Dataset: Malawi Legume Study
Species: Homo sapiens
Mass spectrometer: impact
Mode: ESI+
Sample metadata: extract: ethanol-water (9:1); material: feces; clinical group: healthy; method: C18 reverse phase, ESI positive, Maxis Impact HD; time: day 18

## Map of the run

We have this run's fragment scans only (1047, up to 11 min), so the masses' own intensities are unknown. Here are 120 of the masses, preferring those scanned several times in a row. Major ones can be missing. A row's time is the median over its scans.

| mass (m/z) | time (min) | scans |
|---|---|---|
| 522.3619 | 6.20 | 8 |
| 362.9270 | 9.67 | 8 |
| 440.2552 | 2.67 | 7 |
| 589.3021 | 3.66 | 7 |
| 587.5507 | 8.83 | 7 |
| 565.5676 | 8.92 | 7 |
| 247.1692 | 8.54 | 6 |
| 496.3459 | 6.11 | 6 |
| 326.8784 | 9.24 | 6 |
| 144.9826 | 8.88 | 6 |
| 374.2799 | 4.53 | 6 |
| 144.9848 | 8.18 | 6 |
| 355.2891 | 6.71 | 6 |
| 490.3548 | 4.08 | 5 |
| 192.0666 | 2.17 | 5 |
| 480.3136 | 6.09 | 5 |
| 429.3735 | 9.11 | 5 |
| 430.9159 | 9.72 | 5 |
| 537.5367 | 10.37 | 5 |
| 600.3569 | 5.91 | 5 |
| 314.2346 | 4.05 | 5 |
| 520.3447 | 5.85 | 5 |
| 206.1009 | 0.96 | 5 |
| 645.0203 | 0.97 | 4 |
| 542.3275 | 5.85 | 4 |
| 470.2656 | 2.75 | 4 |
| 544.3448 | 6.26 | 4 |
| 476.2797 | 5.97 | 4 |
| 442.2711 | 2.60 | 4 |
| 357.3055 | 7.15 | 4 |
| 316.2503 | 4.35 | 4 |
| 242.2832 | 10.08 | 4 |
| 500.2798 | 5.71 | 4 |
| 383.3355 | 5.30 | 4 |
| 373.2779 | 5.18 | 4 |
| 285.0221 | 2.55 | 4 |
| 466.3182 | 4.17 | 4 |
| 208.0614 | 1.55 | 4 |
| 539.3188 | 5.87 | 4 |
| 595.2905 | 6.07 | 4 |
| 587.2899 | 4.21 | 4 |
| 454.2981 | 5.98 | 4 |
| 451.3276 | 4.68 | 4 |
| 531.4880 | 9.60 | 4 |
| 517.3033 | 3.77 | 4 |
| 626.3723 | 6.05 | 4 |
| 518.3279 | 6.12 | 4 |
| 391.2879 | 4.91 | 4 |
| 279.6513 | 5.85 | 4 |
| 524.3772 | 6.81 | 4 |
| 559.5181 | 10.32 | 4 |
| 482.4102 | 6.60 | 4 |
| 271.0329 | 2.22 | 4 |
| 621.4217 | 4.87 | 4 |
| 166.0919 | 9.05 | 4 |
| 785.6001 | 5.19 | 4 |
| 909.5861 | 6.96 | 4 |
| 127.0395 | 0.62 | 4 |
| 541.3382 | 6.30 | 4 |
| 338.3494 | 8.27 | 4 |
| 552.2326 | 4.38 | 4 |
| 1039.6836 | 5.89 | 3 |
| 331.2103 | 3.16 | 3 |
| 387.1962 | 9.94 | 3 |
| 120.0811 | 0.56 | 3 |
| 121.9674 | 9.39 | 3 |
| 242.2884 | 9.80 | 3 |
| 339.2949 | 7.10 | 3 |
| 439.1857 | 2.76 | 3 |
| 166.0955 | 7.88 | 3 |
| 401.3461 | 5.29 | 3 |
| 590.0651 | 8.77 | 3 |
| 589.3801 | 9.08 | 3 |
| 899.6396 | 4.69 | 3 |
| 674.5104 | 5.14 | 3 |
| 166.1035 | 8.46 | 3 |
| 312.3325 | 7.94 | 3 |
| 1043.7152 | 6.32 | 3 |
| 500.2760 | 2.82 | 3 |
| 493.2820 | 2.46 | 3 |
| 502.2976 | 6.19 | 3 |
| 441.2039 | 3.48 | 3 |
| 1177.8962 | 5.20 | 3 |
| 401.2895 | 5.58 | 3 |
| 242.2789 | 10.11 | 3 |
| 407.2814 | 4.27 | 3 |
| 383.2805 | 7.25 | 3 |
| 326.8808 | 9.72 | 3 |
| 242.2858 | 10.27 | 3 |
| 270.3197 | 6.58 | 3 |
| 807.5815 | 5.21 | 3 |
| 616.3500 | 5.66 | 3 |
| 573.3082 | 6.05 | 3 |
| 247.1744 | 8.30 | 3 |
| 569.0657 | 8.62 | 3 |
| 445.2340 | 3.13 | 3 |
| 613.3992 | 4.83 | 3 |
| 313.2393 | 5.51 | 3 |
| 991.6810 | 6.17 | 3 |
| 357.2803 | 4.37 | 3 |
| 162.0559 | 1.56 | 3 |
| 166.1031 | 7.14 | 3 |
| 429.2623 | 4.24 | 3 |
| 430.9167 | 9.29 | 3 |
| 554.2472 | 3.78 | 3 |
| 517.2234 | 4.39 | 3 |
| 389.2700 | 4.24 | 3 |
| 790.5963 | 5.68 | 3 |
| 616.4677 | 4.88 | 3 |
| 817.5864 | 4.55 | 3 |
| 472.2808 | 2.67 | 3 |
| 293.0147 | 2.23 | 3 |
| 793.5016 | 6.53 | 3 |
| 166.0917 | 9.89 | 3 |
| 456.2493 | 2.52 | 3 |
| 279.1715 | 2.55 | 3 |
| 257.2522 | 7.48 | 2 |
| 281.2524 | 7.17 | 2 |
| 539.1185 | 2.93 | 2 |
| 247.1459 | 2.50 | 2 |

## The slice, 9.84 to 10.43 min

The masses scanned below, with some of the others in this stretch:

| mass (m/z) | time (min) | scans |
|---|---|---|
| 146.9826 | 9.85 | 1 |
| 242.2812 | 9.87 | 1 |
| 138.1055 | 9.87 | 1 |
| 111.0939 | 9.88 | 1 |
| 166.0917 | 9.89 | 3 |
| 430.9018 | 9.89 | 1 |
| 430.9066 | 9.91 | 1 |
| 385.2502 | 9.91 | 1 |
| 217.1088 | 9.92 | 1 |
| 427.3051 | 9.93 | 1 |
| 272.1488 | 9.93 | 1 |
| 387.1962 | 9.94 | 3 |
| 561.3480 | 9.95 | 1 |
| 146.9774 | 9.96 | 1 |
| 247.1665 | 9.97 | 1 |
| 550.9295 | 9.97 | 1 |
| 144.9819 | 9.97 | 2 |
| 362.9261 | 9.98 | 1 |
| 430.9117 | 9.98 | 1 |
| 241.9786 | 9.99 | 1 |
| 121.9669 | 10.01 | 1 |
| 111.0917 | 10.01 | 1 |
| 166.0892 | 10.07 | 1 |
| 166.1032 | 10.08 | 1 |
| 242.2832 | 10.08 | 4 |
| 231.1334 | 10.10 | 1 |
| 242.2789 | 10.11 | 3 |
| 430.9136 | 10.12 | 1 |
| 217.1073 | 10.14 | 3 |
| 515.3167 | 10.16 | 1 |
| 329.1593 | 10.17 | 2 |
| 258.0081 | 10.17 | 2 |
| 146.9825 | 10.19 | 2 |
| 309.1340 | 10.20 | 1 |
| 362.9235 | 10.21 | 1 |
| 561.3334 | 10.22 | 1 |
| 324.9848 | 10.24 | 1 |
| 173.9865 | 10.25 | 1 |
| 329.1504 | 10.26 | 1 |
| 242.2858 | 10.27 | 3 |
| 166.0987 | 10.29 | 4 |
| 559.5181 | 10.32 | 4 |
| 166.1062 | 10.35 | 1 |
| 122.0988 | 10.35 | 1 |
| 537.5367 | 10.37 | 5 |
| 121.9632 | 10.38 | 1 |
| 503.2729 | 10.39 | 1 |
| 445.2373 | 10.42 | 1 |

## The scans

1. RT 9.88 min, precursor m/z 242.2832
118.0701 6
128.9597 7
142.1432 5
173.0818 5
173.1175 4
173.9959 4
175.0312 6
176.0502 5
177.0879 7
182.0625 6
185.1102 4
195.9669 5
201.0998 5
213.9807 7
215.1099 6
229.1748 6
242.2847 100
Tentative composition C16H36N+. A better scan would help confirm this.

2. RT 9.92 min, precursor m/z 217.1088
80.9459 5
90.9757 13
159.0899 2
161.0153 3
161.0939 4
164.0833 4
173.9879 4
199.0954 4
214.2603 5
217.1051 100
Reads as inorganic or metal-containing ion. A better scan would help confirm this.

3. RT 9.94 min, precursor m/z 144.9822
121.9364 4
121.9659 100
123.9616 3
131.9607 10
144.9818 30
Reads as inorganic or metal-containing ion.

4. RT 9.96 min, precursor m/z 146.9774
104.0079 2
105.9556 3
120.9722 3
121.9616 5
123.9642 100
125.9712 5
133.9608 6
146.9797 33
Reads as inorganic or metal-containing ion.

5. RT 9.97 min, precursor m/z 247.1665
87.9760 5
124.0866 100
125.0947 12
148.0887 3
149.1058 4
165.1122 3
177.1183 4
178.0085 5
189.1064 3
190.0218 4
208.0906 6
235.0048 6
Tentative composition C12H19N6+. A better scan would help confirm this.
Peak assignments:
- 124.0866 = C6H10N3+

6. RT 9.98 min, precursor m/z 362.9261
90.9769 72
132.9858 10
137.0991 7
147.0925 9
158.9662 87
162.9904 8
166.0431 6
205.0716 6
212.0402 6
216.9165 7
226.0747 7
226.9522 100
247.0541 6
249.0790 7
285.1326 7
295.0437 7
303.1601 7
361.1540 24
Reads as salt cluster ion.

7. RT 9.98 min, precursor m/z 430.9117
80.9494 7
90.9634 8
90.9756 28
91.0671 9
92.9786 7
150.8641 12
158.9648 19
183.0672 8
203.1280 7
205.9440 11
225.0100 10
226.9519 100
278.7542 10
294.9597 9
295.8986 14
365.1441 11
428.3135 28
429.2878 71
Reads as salt cluster ion. A better scan would help confirm this.

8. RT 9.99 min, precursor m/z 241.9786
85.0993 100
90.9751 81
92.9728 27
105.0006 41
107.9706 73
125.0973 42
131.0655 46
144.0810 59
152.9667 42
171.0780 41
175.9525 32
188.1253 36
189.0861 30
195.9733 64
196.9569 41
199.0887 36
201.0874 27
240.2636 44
Tentative composition C10H6Cl2NO2+. A better scan would help confirm this.

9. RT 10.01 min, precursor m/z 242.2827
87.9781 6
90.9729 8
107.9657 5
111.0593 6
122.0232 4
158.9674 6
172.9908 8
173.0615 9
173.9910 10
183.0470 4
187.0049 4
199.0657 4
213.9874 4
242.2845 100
Tentative composition C16H36N+. A better scan would help confirm this.

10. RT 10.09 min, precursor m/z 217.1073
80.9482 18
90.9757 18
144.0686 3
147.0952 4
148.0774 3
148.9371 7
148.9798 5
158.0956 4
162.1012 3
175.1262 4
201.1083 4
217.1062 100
Reads as inorganic or metal-containing ion. A better scan would help confirm this.

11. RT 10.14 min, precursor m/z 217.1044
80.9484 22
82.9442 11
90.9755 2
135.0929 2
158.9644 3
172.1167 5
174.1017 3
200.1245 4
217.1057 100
Reads as inorganic or metal-containing ion.

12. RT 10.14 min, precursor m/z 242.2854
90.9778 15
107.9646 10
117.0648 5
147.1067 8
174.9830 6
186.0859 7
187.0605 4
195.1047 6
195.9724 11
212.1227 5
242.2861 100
Tentative composition C16H36N+. A better scan would help confirm this.

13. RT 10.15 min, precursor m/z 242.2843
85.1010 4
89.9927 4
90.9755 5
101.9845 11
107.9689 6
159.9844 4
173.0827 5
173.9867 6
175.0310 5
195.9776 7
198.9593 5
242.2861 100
Tentative composition C16H36N+.

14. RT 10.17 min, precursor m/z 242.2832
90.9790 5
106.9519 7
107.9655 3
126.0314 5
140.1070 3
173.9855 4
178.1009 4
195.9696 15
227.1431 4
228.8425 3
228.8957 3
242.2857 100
The ion is C16H36N+. A better scan would help confirm this.

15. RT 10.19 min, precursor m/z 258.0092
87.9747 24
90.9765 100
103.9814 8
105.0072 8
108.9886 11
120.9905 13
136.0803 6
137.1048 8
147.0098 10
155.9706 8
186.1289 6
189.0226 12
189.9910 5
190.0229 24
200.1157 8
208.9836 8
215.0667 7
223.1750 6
Reads as inorganic or metal-containing ion. A better scan would help confirm this.

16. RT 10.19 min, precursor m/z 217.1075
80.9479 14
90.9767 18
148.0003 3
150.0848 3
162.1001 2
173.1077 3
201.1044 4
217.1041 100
Reads as inorganic or metal-containing ion. A better scan would help confirm this.

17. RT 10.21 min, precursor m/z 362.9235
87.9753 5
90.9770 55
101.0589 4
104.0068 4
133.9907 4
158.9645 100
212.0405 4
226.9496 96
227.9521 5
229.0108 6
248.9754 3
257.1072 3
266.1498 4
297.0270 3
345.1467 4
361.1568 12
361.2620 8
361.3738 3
Reads as salt cluster ion.

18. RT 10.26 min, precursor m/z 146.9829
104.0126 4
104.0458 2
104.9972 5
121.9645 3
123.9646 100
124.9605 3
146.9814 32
Reads as inorganic or metal-containing ion.

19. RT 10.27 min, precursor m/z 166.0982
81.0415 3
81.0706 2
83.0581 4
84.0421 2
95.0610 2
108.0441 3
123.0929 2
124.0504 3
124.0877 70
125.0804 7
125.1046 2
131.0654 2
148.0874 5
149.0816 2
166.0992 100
Neutral losses: C2H2O to 124.0877. Formula candidates: C8H12N3O+, score 0.80. If right, neutral C8H11N3O, [M+H]+. Assuming C8H12N3O+: peaks explained: 148.0874 C8H10N3+, 124.0877 C6H10N3+, 124.0504 C5H6N3O+, 108.0441 C6H6NO+.

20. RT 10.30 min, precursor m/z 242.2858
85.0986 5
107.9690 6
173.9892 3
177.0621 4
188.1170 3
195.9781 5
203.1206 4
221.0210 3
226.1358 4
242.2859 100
Tentative composition C16H36N+. A better scan would help confirm this.

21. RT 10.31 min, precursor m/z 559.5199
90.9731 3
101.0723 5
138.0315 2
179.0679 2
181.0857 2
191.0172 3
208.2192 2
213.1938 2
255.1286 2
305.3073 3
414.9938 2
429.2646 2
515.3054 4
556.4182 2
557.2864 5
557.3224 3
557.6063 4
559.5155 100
Tentative composition C34H68N2NaO2+. This ion alone may not settle the call.

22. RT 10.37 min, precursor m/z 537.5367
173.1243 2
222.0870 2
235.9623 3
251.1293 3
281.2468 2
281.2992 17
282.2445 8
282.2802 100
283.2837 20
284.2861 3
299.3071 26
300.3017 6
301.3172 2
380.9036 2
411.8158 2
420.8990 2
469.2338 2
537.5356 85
[M+H]+ of C34H68N2O2; a weak lead is N-[2-(hexadecanoylamino)ethyl]hexadecanamide, CCCCCCCCCCCCCCCC(=O)NCCNC(=O)CCCCCCCCCCCCCCC or something close to it. Class: Fatty Acyls.
Peak assignments:
- 282.2445 = C17H32NO2+
- 282.2802 = C18H36NO+
- 299.3071 = C18H39N2O+
- 537.5356 = C34H69N2O2+ (precursor)

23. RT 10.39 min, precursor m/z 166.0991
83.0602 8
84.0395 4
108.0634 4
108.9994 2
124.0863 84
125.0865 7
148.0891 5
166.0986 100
Ion C8H12N3O+, likely [M+H]+ of C8H11N3O; structure open.
Chance of each structure for C8H11N3O [M+H]+:
- 5% N-(4,6-dimethylpyrimidin-2-yl)acetamide, CC(=O)Nc1nc(C)cc(C)n1
- 5% N-(2,5-dimethylpyrimidin-4-yl)acetamide, CC(=O)Nc1nc(C)ncc1C (in silico)
- 90% none of these
Peak assignments:
- 83.0602 = C4H7N2+ (C4H5NO lost)
- 124.0863 = C6H10N3+ (C2H2O lost)
- 166.0986 = C8H12N3O+ (precursor)

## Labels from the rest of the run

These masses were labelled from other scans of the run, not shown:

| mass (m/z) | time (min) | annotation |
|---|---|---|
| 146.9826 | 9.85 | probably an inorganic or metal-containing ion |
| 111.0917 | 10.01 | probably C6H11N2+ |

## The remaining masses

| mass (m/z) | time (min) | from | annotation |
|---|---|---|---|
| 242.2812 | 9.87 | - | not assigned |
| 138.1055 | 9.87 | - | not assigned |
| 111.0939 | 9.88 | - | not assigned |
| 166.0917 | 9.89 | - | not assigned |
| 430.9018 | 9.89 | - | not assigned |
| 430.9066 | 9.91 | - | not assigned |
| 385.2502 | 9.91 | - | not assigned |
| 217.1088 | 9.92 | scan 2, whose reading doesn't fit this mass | not assigned |
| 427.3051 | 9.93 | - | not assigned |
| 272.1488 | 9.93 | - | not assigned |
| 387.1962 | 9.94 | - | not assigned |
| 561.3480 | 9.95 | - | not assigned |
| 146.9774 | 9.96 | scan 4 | probably an inorganic or metal-containing ion |
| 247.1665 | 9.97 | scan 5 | tentatively C12H19N6+ |
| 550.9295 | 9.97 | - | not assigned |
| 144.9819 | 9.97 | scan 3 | probably an inorganic or metal-containing ion |
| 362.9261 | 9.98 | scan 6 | probably a salt cluster ion |
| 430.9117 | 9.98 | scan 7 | probably a salt cluster ion |
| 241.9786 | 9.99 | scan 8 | tentatively C10H6Cl2NO2+ |
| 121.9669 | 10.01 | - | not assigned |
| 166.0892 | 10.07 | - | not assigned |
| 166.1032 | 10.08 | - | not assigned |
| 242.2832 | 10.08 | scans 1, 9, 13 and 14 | tentatively C16H36N+ |
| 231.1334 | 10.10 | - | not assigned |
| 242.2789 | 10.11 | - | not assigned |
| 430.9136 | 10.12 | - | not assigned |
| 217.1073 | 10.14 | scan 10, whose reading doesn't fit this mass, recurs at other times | not assigned (perhaps background, or a peak's tail) |
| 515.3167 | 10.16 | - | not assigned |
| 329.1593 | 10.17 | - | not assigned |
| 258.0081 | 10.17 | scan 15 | probably an inorganic or metal-containing ion |
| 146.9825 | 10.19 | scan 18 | probably an inorganic or metal-containing ion |
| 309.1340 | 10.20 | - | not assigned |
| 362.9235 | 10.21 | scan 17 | probably a salt cluster ion |
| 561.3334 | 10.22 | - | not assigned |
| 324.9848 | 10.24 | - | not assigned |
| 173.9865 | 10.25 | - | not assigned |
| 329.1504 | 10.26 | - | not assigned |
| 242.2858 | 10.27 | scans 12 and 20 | tentatively C16H36N+ |
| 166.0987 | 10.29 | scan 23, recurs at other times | probably C8H11N3O [M+H]+ (perhaps background, or a peak's tail) |
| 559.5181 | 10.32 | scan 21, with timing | probably [M+Na]+ of the molecule that gives 537.5367 (tentatively N-[2-(hexadecanoylamino)ethyl]hexadecanamide or an isomer), usually a lab contaminant |
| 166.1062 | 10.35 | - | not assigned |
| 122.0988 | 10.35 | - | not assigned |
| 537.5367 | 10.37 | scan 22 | tentatively N-[2-(hexadecanoylamino)ethyl]hexadecanamide or an isomer, C34H68N2O2 [M+H]+, usually a lab contaminant |
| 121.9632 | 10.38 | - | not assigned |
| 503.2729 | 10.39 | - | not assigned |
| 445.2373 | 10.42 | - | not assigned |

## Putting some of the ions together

- At 10.37 min, 2 masses probably come from one molecule, tentatively N-[2-(hexadecanoylamino)ethyl]hexadecanamide or an isomer (C34H68N2O2), usually a lab contaminant: 537.5367 [M+H]+ and 559.5181 [M+Na]+.